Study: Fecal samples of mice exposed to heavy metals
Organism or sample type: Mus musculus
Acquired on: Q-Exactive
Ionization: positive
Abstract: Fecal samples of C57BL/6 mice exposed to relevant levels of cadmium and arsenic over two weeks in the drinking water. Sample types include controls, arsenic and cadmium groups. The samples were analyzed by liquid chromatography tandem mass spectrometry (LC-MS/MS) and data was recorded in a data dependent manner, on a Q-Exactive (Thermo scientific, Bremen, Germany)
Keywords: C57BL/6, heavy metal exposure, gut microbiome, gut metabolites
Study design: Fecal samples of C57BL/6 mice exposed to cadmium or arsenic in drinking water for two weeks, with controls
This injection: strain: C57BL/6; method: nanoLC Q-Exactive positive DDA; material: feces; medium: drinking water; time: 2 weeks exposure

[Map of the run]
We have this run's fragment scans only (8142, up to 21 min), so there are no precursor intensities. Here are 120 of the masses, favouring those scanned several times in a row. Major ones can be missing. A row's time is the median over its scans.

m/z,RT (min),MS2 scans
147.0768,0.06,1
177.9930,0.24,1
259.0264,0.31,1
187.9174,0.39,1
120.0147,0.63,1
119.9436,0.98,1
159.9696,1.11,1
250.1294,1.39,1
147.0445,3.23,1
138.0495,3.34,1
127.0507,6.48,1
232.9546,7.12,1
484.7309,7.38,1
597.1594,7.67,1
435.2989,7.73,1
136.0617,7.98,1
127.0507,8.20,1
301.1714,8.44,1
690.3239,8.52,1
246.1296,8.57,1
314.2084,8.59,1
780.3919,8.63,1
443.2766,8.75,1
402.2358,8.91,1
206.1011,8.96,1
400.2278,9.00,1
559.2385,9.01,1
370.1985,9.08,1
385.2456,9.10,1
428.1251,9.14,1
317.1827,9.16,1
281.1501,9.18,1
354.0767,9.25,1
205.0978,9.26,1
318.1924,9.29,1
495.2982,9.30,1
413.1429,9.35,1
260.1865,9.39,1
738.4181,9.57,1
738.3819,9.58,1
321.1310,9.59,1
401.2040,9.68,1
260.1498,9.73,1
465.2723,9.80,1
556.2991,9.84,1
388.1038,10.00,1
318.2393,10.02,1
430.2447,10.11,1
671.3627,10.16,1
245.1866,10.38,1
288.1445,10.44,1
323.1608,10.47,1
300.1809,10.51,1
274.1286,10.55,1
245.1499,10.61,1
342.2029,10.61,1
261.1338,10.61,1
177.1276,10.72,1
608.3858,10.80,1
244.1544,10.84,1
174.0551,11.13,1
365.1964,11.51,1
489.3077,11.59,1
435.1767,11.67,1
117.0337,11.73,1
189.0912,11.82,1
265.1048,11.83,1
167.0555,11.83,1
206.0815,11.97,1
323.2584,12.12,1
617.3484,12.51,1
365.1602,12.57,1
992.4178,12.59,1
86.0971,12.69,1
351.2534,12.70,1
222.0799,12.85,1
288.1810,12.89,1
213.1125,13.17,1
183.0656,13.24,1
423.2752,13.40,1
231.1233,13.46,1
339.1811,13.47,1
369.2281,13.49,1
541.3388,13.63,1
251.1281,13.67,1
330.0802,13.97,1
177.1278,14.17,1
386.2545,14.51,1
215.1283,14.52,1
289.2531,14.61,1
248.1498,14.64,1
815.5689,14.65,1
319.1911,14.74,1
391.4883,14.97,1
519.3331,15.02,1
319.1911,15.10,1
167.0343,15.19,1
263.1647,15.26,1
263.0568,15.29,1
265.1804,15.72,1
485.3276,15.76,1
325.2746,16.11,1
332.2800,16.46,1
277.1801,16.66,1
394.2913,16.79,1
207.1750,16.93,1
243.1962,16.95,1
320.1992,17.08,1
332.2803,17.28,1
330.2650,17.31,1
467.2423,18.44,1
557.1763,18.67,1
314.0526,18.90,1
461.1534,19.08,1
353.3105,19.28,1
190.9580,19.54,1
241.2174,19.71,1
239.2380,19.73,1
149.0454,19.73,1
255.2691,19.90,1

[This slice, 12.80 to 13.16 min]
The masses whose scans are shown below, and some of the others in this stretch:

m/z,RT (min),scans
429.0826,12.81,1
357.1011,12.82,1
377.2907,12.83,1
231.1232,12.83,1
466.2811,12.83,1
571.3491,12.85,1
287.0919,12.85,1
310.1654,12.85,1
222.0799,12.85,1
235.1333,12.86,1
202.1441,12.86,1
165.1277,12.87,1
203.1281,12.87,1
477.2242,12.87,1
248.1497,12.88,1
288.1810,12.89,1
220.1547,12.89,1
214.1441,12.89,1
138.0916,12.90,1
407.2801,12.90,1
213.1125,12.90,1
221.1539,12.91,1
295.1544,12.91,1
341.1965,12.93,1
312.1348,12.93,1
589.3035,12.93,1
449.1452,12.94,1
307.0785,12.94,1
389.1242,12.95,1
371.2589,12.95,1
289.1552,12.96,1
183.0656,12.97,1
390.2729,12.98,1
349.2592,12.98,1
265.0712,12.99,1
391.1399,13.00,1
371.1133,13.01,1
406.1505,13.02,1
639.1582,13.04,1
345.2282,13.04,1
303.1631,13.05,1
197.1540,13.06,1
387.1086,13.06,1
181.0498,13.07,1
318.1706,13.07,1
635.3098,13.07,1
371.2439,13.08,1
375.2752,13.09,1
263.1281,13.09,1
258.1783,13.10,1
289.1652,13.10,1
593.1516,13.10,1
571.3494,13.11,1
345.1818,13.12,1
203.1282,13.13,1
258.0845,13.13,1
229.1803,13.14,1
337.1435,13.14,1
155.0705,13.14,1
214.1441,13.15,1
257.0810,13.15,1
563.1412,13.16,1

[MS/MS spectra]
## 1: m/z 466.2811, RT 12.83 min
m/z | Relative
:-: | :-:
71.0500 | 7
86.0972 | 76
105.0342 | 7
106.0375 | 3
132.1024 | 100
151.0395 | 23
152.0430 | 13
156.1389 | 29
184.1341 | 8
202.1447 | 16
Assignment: Best ion formula, uncertain: C25H40NO7+.
Annotated peaks: m/z 71.0500 C4H7O+; m/z 86.0972 C5H12N+; m/z 105.0342 C7H5O+; m/z 132.1024 C6H14NO2+; m/z 151.0395 C8H7O3+; m/z 156.1389 C9H18NO+; m/z 184.1341 C10H18NO2+; m/z 202.1447 C10H20NO3+

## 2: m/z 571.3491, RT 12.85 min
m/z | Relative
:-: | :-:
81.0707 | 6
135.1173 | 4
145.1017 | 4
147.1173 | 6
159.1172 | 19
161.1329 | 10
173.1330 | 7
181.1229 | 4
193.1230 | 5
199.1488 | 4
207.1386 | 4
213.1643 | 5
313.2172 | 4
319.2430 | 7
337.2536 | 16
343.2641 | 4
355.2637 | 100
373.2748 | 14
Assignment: Likely formula C30H50O10 ([M+H]+, ion C30H51O10+). Much of the strong signal is not assigned to this ion.

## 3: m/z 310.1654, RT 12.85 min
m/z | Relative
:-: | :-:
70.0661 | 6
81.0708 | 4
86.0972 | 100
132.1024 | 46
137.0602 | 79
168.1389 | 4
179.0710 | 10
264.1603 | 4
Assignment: Ion formula C16H24NO5+; adduct and structure open.
Annotated peaks: m/z 70.0661 C4H8N+; m/z 86.0972 C5H12N+; m/z 132.1024 C6H14NO2+ (C10H10O3 lost); m/z 137.0602 C8H9O2+ (C8H15NO3 lost); m/z 179.0710 C10H11O3+ (C6H13NO2 lost); m/z 264.1603 C15H22NO3+ (CH2O2 lost)

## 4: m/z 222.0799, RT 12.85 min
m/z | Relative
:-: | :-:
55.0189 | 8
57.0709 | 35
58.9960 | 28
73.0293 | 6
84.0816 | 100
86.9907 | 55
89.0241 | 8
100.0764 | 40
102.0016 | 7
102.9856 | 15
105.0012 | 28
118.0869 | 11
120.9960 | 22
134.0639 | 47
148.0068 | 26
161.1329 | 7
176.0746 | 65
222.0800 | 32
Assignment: Likely formula C8H15NO4S ([M+H]+, ion C8H16NO4S+).
Annotated peaks: m/z 55.0189 C3H3O+ (C5H13NO3S lost); m/z 57.0709 C4H9+ (C4H7NO4S lost); m/z 58.9960 C2H3S+ (C6H13NO4 lost); m/z 73.0293 C3H5O2+ (C5H11NO2S lost); m/z 84.0816 C5H10N+ (C3H6O4S lost); m/z 86.9907 C3H3OS+ (C5H13NO3 lost); m/z 89.0241 C3H5O3+ (C5H11NOS lost); m/z 100.0764 C5H10NO+ (C3H6O3S lost); m/z 102.0016 C3H4NOS+ (C5H12O3 lost); m/z 102.9856 C3H3O2S+ (C5H13NO2 lost); m/z 105.0012 C3H5O2S+ (C5H11NO2 lost); m/z 118.0869 C5H12NO2+ (C3H4O2S lost); m/z 120.9960 C3H5O3S+ (C5H11NO lost); m/z 134.0639 C5H12NOS+ (C3H4O3 lost); m/z 148.0068 C4H6NO3S+ (C4H10O lost); m/z 176.0746 C7H14NO2S+ (CH2O2 lost); m/z 222.0800 C8H16NO4S+ precursor

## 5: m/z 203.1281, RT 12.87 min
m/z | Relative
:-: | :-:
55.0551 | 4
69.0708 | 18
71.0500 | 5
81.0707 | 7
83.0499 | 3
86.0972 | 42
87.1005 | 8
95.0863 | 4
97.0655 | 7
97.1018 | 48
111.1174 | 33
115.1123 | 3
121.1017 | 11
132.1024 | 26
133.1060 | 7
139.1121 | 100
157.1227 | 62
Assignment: Precursor loses CH2O2 to 157.1227, CH2O2 + H2O to 139.1121. By mass alone: 111.1174 C8H15+, 97.1018 C7H13+, 97.0655 C6H9O+, 86.0972 C5H12N+, 81.0707 C6H9+, 71.0500 C4H7O+, 69.0708 C5H9+. Often a marker: 86.0972 (leucine or isoleucine immonium); isomers are possible.

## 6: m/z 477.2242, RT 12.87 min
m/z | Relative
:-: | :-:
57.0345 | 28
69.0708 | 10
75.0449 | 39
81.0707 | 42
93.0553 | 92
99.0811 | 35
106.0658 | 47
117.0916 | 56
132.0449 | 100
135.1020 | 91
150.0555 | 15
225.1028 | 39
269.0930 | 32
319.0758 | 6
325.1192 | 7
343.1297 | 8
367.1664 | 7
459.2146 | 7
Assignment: Likely formula C24H32N2O8 ([M+H]+, ion C24H33N2O8+).
Annotated peaks: m/z 57.0345 C3H5O+; m/z 69.0708 C5H9+; m/z 75.0449 C3H7O2+; m/z 81.0707 C6H9+; m/z 93.0553 C3H9O3+; m/z 99.0811 C6H11O+; m/z 106.0658 C7H8N+; m/z 117.0916 C6H13O2+; m/z 132.0449 C8H6NO+; m/z 135.1020 C6H15O3+; m/z 150.0555 C8H8NO2+; m/z 225.1028 C14H13N2O+; m/z 269.0930 C15H13N2O3+; m/z 343.1297 C18H19N2O5+ (C6H14O3 lost); m/z 367.1664 C21H23N2O4+; m/z 459.2146 C24H31N2O7+ (H2O lost)

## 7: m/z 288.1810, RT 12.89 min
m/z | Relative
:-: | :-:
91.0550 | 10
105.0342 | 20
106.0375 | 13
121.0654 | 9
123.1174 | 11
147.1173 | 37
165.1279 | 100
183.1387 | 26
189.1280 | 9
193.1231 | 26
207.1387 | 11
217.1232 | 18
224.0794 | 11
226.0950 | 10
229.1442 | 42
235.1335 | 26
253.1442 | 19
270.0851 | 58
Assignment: Best ion formula, uncertain: C14H26NO5+.
Annotated peaks: m/z 91.0550 C7H7+; m/z 105.0342 C7H5O+; m/z 121.0654 C8H9O+; m/z 123.1174 C9H15+ (C5H11NO5 lost); m/z 147.1173 C11H15+; m/z 165.1279 C11H17O+ (C3H9NO4 lost); m/z 183.1387 C11H19O2+ (C3H7NO3 lost); m/z 189.1280 C13H17O+; m/z 193.1231 C12H17O2+; m/z 207.1387 C13H19O2+; m/z 217.1232 C14H17O2+; m/z 229.1442 C12H21O4+ (C2H5NO lost); m/z 235.1335 C14H19O3+ (2 H2O + NH3 lost); m/z 253.1442 C14H21O4+ (H2O + NH3 lost)

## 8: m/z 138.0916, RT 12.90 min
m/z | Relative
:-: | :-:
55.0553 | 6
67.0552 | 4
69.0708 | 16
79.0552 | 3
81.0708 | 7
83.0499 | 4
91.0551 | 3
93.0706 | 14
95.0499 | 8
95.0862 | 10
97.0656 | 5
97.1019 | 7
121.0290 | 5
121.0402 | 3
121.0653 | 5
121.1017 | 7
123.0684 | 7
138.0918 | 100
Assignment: Ion formula C8H12NO+; adduct and structure open.
Annotated peaks: m/z 55.0553 C4H7+ (C4H5NO lost); m/z 67.0552 C5H7+ (C3H5NO lost); m/z 69.0708 C5H9+ (C3H3NO lost); m/z 79.0552 C6H7+ (C2H5NO lost); m/z 81.0708 C6H9+ (C2H3NO lost); m/z 83.0499 C5H7O+ (C3H5N lost); m/z 91.0551 C7H7+ (CH5NO lost); m/z 93.0706 C7H9+ (CH3NO lost); m/z 95.0499 C6H7O+ (C2H5N lost); m/z 95.0862 C7H11+ (HNCO lost); m/z 97.0656 C6H9O+ (C2H3N lost); m/z 121.0653 C8H9O+ (NH3 lost); m/z 123.0684 C7H9NO+•; m/z 138.0918 C8H12NO+ precursor

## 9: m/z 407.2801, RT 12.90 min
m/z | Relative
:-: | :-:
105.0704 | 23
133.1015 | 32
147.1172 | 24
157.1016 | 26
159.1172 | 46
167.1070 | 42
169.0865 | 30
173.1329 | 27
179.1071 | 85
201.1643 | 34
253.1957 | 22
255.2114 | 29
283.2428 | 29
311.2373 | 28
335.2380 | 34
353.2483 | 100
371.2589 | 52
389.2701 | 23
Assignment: Likely formula C24H38O5 ([M+H]+, ion C24H39O5+). Likely class: Steroids and steroid derivatives.
Annotated peaks: m/z 105.0704 C8H9+; m/z 133.1015 C10H13+; m/z 147.1172 C11H15+; m/z 157.1016 C12H13+; m/z 159.1172 C12H15+; m/z 167.1070 C10H15O2+; m/z 169.0865 C9H13O3+; m/z 173.1329 C13H17+; m/z 179.1071 C11H15O2+; m/z 201.1643 C15H21+; m/z 255.2114 C19H27+ (C5H12O5 lost); m/z 283.2428 C21H31+ (C3H8O5 lost); m/z 311.2373 C22H31O+; m/z 335.2380 C24H31O+; m/z 353.2483 C24H33O2+ (3 H2O lost); m/z 371.2589 C24H35O3+ (2 H2O lost); m/z 389.2701 C24H37O4+ (H2O lost)

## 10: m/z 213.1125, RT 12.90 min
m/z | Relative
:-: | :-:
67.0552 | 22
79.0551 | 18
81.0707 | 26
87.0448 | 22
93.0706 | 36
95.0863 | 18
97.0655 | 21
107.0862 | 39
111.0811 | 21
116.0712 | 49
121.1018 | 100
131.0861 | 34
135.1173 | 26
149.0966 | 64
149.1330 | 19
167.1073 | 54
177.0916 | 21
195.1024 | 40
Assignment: Precursor loses H2O to 195.1024, CH2O2 to 167.1073, CH2O2 + H2O to 149.0966, C5H8O4 to 81.0707. By mass alone: 135.1173 C10H15+, 121.1018 C9H13+, 111.0811 C7H11O+, 107.0862 C8H11+, 97.0655 C6H9O+, 95.0863 C7H11+, 93.0706 C7H9+, 87.0448 C4H7O2+, 81.0707 C6H9+, 79.0551 C6H7+, 67.0552 C5H7+.

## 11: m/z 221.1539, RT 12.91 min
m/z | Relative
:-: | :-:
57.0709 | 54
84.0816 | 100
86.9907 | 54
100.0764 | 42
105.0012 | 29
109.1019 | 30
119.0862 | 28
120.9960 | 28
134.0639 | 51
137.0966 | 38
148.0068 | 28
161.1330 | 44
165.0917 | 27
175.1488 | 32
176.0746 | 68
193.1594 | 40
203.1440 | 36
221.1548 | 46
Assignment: Precursor loses H2O to 203.1440, CO to 193.1594, CH2O2 to 175.1488, C2H4O2 to 161.1330. By mass alone: 161.1330 C12H17+, 119.0862 C9H11+, 109.1019 C8H13+, 84.0816 C5H10N+, 57.0709 C4H9+. Often a marker: 84.0816 (lysine or pipecolate immonium); isomers are possible.

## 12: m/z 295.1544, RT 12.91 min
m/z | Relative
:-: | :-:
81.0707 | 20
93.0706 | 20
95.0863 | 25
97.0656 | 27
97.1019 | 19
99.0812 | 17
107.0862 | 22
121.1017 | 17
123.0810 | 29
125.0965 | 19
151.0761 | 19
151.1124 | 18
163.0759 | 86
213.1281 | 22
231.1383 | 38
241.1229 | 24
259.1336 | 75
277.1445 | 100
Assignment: Ion formula C16H23O5+; adduct and structure open.
Annotated peaks: m/z 81.0707 C6H9+; m/z 93.0706 C7H9+; m/z 95.0863 C7H11+; m/z 97.0656 C6H9O+ (C10H14O4 lost); m/z 97.1019 C7H13+ (C9H10O5 lost); m/z 99.0812 C6H11O+ (C10H12O4 lost); m/z 107.0862 C8H11+ (C8H12O5 lost); m/z 121.1017 C9H13+ (C7H10O5 lost); m/z 123.0810 C8H11O+ (C8H12O4 lost); m/z 125.0965 C8H13O+ (C8H10O4 lost); m/z 151.0761 C9H11O2+ (C7H12O3 lost); m/z 151.1124 C10H15O+ (C6H8O4 lost); m/z 163.0759 C10H11O2+ (C6H12O3 lost); m/z 213.1281 C15H17O+; m/z 231.1383 C15H19O2+ (CH2O2 + H2O lost); m/z 241.1229 C16H17O2+ (3 H2O lost); m/z 259.1336 C16H19O3+ (2 H2O lost); m/z 277.1445 C16H21O4+ (H2O lost)

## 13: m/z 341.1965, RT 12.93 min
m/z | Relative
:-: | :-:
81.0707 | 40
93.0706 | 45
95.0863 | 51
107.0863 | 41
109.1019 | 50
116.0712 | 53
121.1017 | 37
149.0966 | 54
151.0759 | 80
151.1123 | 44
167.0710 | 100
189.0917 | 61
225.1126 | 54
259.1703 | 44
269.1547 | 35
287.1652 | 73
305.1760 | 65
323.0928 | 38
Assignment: Precursor loses 2 H2O to 305.1760, 3 H2O to 287.1652. By mass alone: 121.1017 C9H13+, 116.0712 C5H10NO2+, 109.1019 C8H13+, 107.0863 C8H11+, 95.0863 C7H11+, 93.0706 C7H9+, 81.0707 C6H9+.

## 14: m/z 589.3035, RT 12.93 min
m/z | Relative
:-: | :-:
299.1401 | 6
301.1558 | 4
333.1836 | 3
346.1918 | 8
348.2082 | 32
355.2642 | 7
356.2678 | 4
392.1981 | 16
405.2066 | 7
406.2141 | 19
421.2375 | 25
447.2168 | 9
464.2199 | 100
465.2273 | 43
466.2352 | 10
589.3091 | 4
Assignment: Likely formula C33H40N4O6 ([M+H]+, ion C33H41N4O6+).
Ranked candidates for C33H40N4O6 [M+H]+: 0.13 CC=C1C(=CC2=NC(=Cc3[nH]c(CC4NC(=O)C(CC)=C4C)c(C)c3CCC(=O)O)C(CCC(=O)O)=C2C)NC(=O)C1C (in silico); 0.87 something else
Annotated peaks: m/z 299.1401 C17H19N2O3+; m/z 301.1558 C17H21N2O3+; m/z 346.1918 C22H24N3O+; m/z 348.2082 C22H26N3O+; m/z 355.2642 C24H35O2+; m/z 392.1981 C23H26N3O3+ (C10H15NO3 lost); m/z 406.2141 C24H28N3O3+ (C9H13NO3 lost); m/z 464.2199 C26H30N3O5+ (C7H11NO lost); m/z 465.2273 C26H31N3O5+•; m/z 466.2352 C26H32N3O5+ (C7H9NO lost); m/z 589.3091 C33H41N4O6+ precursor

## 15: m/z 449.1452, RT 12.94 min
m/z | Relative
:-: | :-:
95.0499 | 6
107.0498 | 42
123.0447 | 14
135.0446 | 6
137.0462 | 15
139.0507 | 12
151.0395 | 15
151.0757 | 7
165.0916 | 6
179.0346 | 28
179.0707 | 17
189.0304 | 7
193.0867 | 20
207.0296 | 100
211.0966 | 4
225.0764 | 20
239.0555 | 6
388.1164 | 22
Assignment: Likely formula C22H24O10 ([M+H]+, ion C22H25O10+).
Annotated peaks: m/z 95.0499 C6H7O+; m/z 107.0498 C7H7O+; m/z 123.0447 C7H7O2+; m/z 135.0446 C8H7O2+; m/z 151.0395 C8H7O3+; m/z 151.0757 C9H11O2+; m/z 165.0916 C10H13O2+; m/z 179.0346 C9H7O4+; m/z 179.0707 C10H11O3+; m/z 193.0867 C11H13O3+; m/z 207.0296 C10H7O5+; m/z 211.0966 C11H15O4+; m/z 225.0764 C11H13O5+; m/z 239.0555 C11H11O6+; m/z 388.1164 C20H20O8+•

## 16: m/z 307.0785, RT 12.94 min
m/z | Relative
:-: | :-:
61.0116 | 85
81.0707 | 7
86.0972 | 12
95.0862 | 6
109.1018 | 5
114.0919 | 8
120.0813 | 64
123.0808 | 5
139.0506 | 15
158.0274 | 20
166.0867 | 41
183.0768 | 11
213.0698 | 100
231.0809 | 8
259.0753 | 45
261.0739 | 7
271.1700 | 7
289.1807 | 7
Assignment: Likely formula C11H18N2O4S2 ([M+H]+, ion C11H19N2O4S2+).
Annotated peaks: m/z 61.0116 C2H5S+; m/z 81.0707 C6H9+; m/z 86.0972 C5H12N+; m/z 95.0862 C7H11+; m/z 109.1018 C8H13+ (C3H6N2O4S2 lost); m/z 114.0919 C6H12NO+ (C5H7NO3S2 lost); m/z 120.0813 C8H10N+ (C3H9NO4S2 lost); m/z 123.0808 C8H11O+ (C3H8N2O3S2 lost); m/z 139.0506 C6H7N2O2+ (C5H12O2S2 lost); m/z 158.0274 C6H8NO2S+ (C5H11NO2S lost); m/z 166.0867 C9H12NO2+ (C2H7NO2S2 lost); m/z 183.0768 C8H11N2O3+ (C3H8OS2 lost); m/z 213.0698 C9H13N2O2S+ (C2H6O2S lost); m/z 231.0809 C9H15N2O3S+ (C2H4OS lost); m/z 259.0753 C10H15N2O4S+ (CH4S lost); m/z 261.0739 C10H17N2O2S2+ (CH2O2 lost)

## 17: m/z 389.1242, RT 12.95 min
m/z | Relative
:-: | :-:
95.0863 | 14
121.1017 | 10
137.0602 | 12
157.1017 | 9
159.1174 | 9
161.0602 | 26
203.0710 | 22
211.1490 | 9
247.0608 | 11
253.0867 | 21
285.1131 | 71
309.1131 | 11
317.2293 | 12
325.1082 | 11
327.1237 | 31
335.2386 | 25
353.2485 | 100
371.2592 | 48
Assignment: Likely formula C20H20O8 ([M+H]+, ion C20H21O8+).
Ranked candidates for C20H20O8 [M+H]+: 0.38 COc1cc(C2OC(O)C3C(c4ccc(O)c(OC)c4)OC(=O)C23)ccc1O; 0.04 COc1cc(C2C(C(=O)O)C(c3ccc(O)c(OC)c3)C2C(=O)O)ccc1O; 0.58 something else
Annotated peaks: m/z 95.0863 C7H11+; m/z 121.1017 C9H13+; m/z 137.0602 C8H9O2+; m/z 157.1017 C12H13+; m/z 159.1174 C12H15+; m/z 161.0602 C10H9O2+; m/z 203.0710 C12H11O3+ (C8H10O5 lost); m/z 211.1490 C16H19+ (C4H2O8 lost); m/z 247.0608 C13H11O5+ (C7H10O3 lost); m/z 253.0867 C16H13O3+ (C4H8O5 lost); m/z 285.1131 C17H17O4+ (C3H4O4 lost); m/z 309.1131 C19H17O4+ (CH4O4 lost); m/z 325.1082 C19H17O5+ (CH2O2 + H2O lost); m/z 327.1237 C19H19O5+ (CH2O3 lost)

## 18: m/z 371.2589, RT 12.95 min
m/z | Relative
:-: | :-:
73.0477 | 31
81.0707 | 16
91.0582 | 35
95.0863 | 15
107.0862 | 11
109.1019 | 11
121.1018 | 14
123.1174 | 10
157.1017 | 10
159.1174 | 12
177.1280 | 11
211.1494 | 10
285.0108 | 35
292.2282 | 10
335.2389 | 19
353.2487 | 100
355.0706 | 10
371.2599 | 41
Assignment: Likely formula C24H38O5 ([M+H-2H2O]+, ion C24H35O3+). Likely class: Steroids and steroid derivatives.
Annotated peaks: m/z 81.0707 C6H9+; m/z 95.0863 C7H11+; m/z 107.0862 C8H11+; m/z 109.1019 C8H13+; m/z 121.1018 C9H13+; m/z 123.1174 C9H15+; m/z 157.1017 C12H13+; m/z 159.1174 C12H15+; m/z 177.1280 C12H17O+ (C12H18O2 lost); m/z 211.1494 C16H19+ (C8H16O3 lost); m/z 335.2389 C24H31O+ (2 H2O lost); m/z 353.2487 C24H33O2+ (H2O lost); m/z 371.2599 C24H35O3+ precursor

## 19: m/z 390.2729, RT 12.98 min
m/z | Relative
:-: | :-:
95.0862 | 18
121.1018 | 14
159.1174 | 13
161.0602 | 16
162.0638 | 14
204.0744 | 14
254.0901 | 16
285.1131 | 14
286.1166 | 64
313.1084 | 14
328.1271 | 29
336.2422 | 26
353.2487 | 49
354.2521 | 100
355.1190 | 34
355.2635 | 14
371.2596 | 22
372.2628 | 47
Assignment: Ion formula C24H37O4+; adduct and structure open. What was isolated is the M+1 isotope of that ion.

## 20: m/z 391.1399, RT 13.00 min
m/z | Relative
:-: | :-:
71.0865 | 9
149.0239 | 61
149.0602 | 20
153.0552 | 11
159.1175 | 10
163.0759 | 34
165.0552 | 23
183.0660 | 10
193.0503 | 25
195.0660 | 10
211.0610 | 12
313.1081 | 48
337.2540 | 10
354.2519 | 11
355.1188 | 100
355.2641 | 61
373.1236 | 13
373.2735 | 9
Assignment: Likely formula C20H22O8 ([M+H]+, ion C20H23O8+).
Annotated peaks: m/z 71.0865 C5H11+; m/z 149.0239 C8H5O3+; m/z 149.0602 C9H9O2+; m/z 153.0552 C8H9O3+; m/z 159.1175 C12H15+; m/z 163.0759 C10H11O2+; m/z 165.0552 C9H9O3+; m/z 183.0660 C9H11O4+; m/z 193.0503 C10H9O4+ (C10H14O4 lost); m/z 195.0660 C10H11O4+ (C10H12O4 lost); m/z 211.0610 C10H11O5+ (C10H12O3 lost); m/z 313.1081 C18H17O5+ (C2H6O3 lost); m/z 355.1188 C20H19O6+ (2 H2O lost)

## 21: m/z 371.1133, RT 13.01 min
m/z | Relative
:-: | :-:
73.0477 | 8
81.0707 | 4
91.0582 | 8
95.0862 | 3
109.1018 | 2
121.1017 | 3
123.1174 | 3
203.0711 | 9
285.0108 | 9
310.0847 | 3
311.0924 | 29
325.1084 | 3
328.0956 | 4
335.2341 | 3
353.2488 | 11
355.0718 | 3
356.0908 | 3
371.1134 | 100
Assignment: Best ion formula, uncertain: C20H19O7+.
Annotated peaks: m/z 81.0707 C6H9+; m/z 95.0862 C7H11+; m/z 109.1018 C8H13+; m/z 121.1017 C9H13+; m/z 203.0711 C12H11O3+ (C8H8O4 lost); m/z 310.0847 C18H14O5+•; m/z 311.0924 C18H15O5+ (C2H4O2 lost); m/z 325.1084 C19H17O5+ (CH2O2 lost); m/z 328.0956 C18H16O6+•; m/z 371.1134 C20H19O7+ precursor

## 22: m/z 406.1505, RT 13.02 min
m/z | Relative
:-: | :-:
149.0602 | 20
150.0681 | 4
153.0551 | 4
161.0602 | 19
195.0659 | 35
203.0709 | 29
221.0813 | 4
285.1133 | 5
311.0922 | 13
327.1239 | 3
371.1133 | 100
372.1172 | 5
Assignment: Elutes with scan 17, and together they fit one molecule, C20H20O8, as [M+H]+ there and [M+NH4]+ here. The ion is then C20H24NO8+.
Annotated peaks: m/z 149.0602 C9H9O2+; m/z 153.0551 C8H9O3+; m/z 161.0602 C10H9O2+; m/z 195.0659 C10H11O4+; m/z 203.0709 C12H11O3+; m/z 221.0813 C12H13O4+ (C8H11NO4 lost); m/z 285.1133 C17H17O4+ (C3H7NO4 lost); m/z 311.0922 C18H15O5+; m/z 371.1133 C20H19O7+ (H2O + NH3 lost)

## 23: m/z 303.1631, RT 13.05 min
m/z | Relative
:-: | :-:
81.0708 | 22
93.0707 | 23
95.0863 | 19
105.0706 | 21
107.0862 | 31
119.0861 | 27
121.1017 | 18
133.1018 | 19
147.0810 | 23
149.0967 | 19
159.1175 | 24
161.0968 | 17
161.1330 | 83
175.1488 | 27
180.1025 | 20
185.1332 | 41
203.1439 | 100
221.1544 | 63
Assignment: By mass alone: 161.1330 C12H17+, 159.1175 C12H15+, 133.1018 C10H13+, 121.1017 C9H13+, 119.0861 C9H11+, 107.0862 C8H11+, 105.0706 C8H9+, 95.0863 C7H11+, 93.0707 C7H9+, 81.0708 C6H9+.

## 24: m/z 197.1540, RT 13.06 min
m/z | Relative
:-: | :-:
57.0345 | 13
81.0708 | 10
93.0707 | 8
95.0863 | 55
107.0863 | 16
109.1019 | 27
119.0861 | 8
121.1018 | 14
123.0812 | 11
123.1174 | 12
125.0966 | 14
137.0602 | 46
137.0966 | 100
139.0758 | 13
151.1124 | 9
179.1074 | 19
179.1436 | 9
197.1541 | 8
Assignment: Likely formula C12H20O2 ([M+H]+, ion C12H21O2+).
Annotated peaks: m/z 57.0345 C3H5O+ (C9H16O lost); m/z 81.0708 C6H9+ (C6H12O2 lost); m/z 93.0707 C7H9+ (C5H12O2 lost); m/z 95.0863 C7H11+ (C5H10O2 lost); m/z 107.0863 C8H11+ (C4H10O2 lost); m/z 109.1019 C8H13+ (C4H8O2 lost); m/z 119.0861 C9H11+; m/z 121.1018 C9H13+ (C3H8O2 lost); m/z 123.0812 C8H11O+ (C4H10O lost); m/z 123.1174 C9H15+ (C3H6O2 lost); m/z 125.0966 C8H13O+ (C4H8O lost); m/z 137.0966 C9H13O+ (C3H8O lost); m/z 139.0758 C8H11O2+ (C4H10 lost); m/z 151.1124 C10H15O+ (C2H6O lost); m/z 179.1436 C12H19O+ (H2O lost); m/z 197.1541 C12H21O2+ precursor

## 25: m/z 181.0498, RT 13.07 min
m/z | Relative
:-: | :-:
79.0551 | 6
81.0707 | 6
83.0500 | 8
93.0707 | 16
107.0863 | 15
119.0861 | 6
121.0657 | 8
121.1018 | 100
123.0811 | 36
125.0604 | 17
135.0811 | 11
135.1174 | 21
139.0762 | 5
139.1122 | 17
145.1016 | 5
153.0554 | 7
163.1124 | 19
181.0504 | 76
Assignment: Ion formula C9H9O4+; adduct and structure open. Much of the strong signal is not assigned to this ion.

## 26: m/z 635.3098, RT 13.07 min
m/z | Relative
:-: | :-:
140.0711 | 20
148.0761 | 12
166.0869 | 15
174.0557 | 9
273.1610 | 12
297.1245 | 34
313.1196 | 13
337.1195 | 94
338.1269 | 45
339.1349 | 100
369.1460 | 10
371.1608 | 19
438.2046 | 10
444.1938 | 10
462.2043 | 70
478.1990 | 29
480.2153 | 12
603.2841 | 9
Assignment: Likely formula C34H42N4O8 ([M+H]+, ion C34H43N4O8+). Likely class: Tetrapyrroles and derivatives.
Ranked candidates for C34H42N4O8 [M+H]+: 0.21 CCC1=C(C)C(Cc2[nH]c(C3c4[nH]c(CC5NC(=O)C(C)=C5CCO)c(C)c4C(=O)C3C(=O)OC)c(CCC(=O)O)c2C)NC1=O (in silico); 0.79 something else
Annotated peaks: m/z 140.0711 C7H10NO2+; m/z 148.0761 C9H10NO+; m/z 166.0869 C9H12NO2+; m/z 174.0557 C10H8NO2+; m/z 273.1610 C16H21N2O2+; m/z 297.1245 C17H17N2O3+; m/z 313.1196 C17H17N2O4+; m/z 337.1195 C19H17N2O4+; m/z 338.1269 C16H20NO7+; m/z 339.1349 C19H19N2O4+; m/z 369.1460 C20H21N2O5+; m/z 371.1608 C20H23N2O5+; m/z 438.2046 C24H28N3O5+ (C10H15NO3 lost); m/z 444.1938 C26H26N3O4+ (C8H17NO4 lost); m/z 462.2043 C26H28N3O5+ (C8H15NO3 lost); m/z 478.1990 C26H28N3O6+ (C8H15NO2 lost); m/z 480.2153 C26H30N3O6+ (C8H13NO2 lost); m/z 603.2841 C33H39N4O7+ (CH4O lost)

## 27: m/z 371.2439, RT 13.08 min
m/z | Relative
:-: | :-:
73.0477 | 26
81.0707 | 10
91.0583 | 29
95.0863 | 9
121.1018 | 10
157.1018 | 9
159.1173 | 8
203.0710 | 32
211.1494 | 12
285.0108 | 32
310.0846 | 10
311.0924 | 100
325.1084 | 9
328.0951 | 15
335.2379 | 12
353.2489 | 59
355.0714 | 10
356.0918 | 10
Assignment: Best ion formula, uncertain: C20H35O6+. This scan alone may not settle the call.

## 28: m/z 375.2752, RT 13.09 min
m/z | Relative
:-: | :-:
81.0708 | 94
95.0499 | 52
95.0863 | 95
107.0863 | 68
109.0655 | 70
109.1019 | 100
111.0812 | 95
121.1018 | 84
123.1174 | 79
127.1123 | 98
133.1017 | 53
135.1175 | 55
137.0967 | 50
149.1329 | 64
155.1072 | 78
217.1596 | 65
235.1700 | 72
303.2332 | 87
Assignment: Likely formula C20H38O6 ([M+H]+, ion C20H39O6+).
Annotated peaks: m/z 81.0708 C6H9+; m/z 95.0499 C6H7O+; m/z 95.0863 C7H11+; m/z 107.0863 C8H11+; m/z 109.0655 C7H9O+; m/z 109.1019 C8H13+; m/z 111.0812 C7H11O+; m/z 121.1018 C9H13+; m/z 123.1174 C9H15+; m/z 127.1123 C8H15O+; m/z 133.1017 C10H13+; m/z 135.1175 C10H15+; m/z 137.0967 C9H13O+; m/z 149.1329 C11H17+; m/z 155.1072 C9H15O2+; m/z 303.2332 C20H31O2+

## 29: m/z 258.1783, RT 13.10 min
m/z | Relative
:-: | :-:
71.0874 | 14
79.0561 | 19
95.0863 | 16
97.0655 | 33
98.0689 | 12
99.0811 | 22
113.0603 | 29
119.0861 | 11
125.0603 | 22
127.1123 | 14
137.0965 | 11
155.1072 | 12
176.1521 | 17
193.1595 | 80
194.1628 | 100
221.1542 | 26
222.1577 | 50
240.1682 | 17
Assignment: Likely formula C14H24O4 ([M+H]+, ion C14H25O4+). What was isolated is the M+1 isotope of that ion.

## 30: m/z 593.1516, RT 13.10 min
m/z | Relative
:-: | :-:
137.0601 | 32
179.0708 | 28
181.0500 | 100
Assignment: Best ion formula, uncertain: C27H29O15+.
Annotated peaks: m/z 137.0601 C8H9O2+; m/z 179.0708 C10H11O3+; m/z 181.0500 C9H9O4+

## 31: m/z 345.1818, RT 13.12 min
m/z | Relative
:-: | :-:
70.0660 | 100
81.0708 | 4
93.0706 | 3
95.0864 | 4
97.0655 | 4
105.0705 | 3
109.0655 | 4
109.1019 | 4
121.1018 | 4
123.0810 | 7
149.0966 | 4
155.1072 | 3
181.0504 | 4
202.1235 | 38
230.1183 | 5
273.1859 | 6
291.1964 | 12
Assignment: Likely formula C19H24N2O4 ([M+H]+, ion C19H25N2O4+).
Ranked candidates for C19H24N2O4 [M+H]+: 0.15 O=C(O)C1CCCN1C(=O)C1CCCN1C(=O)CCc1ccccc1 (in silico); 0.85 something else
Annotated peaks: m/z 70.0660 C4H8N+; m/z 81.0708 C6H9+; m/z 95.0864 C7H11+; m/z 123.0810 C8H11O+; m/z 149.0966 C10H13O+ (C9H12N2O3 lost); m/z 181.0504 C9H9O4+ (C10H16N2 lost); m/z 202.1235 C13H16NO+ (C6H9NO3 lost); m/z 230.1183 C14H16NO2+ (C5H9NO2 lost); m/z 273.1859 C18H25O2+ (CN2O2 lost)

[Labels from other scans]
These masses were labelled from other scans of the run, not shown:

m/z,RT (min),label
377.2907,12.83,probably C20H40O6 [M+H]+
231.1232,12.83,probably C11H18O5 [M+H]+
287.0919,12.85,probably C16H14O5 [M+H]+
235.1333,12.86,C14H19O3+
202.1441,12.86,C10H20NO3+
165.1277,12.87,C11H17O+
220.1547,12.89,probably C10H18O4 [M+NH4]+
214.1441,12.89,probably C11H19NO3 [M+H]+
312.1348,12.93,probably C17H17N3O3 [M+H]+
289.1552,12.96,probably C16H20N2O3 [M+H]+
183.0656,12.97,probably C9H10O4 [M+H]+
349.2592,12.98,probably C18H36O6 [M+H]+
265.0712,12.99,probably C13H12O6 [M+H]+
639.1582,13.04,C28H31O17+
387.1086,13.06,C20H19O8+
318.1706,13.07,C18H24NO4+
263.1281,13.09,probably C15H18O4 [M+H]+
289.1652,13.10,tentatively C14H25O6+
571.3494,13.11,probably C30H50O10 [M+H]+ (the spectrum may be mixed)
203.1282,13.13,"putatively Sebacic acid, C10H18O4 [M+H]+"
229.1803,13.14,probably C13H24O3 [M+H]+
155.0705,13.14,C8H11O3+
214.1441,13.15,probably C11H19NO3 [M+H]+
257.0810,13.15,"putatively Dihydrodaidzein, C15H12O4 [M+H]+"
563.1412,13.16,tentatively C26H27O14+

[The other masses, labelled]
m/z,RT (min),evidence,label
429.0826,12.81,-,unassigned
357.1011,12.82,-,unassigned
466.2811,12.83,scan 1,tentatively C25H40NO7+
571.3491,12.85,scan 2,probably C30H50O10 [M+H]+ (the spectrum may be mixed)
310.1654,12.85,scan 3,C16H24NO5+
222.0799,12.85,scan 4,probably C8H15NO4S [M+H]+
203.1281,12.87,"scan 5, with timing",probably [M+H]+ of the molecule that gives 220.1547 (C10H18O4)
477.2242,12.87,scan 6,probably C24H32N2O8 [M+H]+
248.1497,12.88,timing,probably [M+NH4]+ of the molecule that gives 231.1232 (C11H18O5)
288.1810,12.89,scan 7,tentatively C14H26NO5+
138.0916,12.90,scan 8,C8H12NO+
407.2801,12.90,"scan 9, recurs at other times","probably C24H38O5 [M+H]+ (perhaps background, or a peak's tail)"
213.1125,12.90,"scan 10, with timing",probably [M+H-H2O]+ of the molecule that gives 231.1232 (C11H18O5)
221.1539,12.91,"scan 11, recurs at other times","unassigned (perhaps background, or a peak's tail)"
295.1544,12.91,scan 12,C16H23O5+
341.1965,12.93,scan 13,unassigned
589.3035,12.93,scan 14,probably C33H40N4O6 [M+H]+
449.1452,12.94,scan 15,probably C22H24O10 [M+H]+
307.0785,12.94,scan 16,probably C11H18N2O4S2 [M+H]+
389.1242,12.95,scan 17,probably C20H20O8 [M+H]+
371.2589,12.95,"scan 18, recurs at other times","probably C24H38O5 [M+H-2H2O]+ (perhaps background, or a peak's tail)"
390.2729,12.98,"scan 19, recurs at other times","perhaps an isotope peak of C24H37O4+ (perhaps background, or a peak's tail)"
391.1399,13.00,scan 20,probably C20H22O8 [M+H]+
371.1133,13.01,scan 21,tentatively C20H19O7+
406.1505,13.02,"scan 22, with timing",probably [M+NH4]+ of the molecule that gives 389.1242 (C20H20O8)
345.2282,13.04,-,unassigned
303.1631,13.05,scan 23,unassigned
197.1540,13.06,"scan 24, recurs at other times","probably C12H20O2 [M+H]+ (perhaps background, or a peak's tail)"
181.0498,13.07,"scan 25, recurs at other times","probably C9H9O4+ (the spectrum may be mixed) (perhaps background, or a peak's tail)"
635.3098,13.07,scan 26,probably C34H42N4O8 [M+H]+
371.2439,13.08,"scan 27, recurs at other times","tentatively C20H35O6+ (perhaps background, or a peak's tail)"
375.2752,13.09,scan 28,probably C20H38O6 [M+H]+
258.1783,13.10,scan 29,perhaps an isotope peak of C14H25O4+
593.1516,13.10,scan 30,tentatively C27H29O15+
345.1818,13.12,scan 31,probably C19H24N2O4 [M+H]+
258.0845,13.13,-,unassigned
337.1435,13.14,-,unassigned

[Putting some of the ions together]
- At 12.83 min, 3 masses probably come from one molecule, C11H18O5: 231.1232 [M+H]+, 248.1497 [M+NH4]+ and 213.1125 [M+H-H2O]+.
- At 12.89 min, 2 masses probably come from one molecule, C10H18O4: 220.1547 [M+NH4]+ and 203.1281 [M+H]+.
- At 12.95 min, 2 masses probably come from one molecule, C20H20O8: 389.1242 [M+H]+ and 406.1505 [M+NH4]+.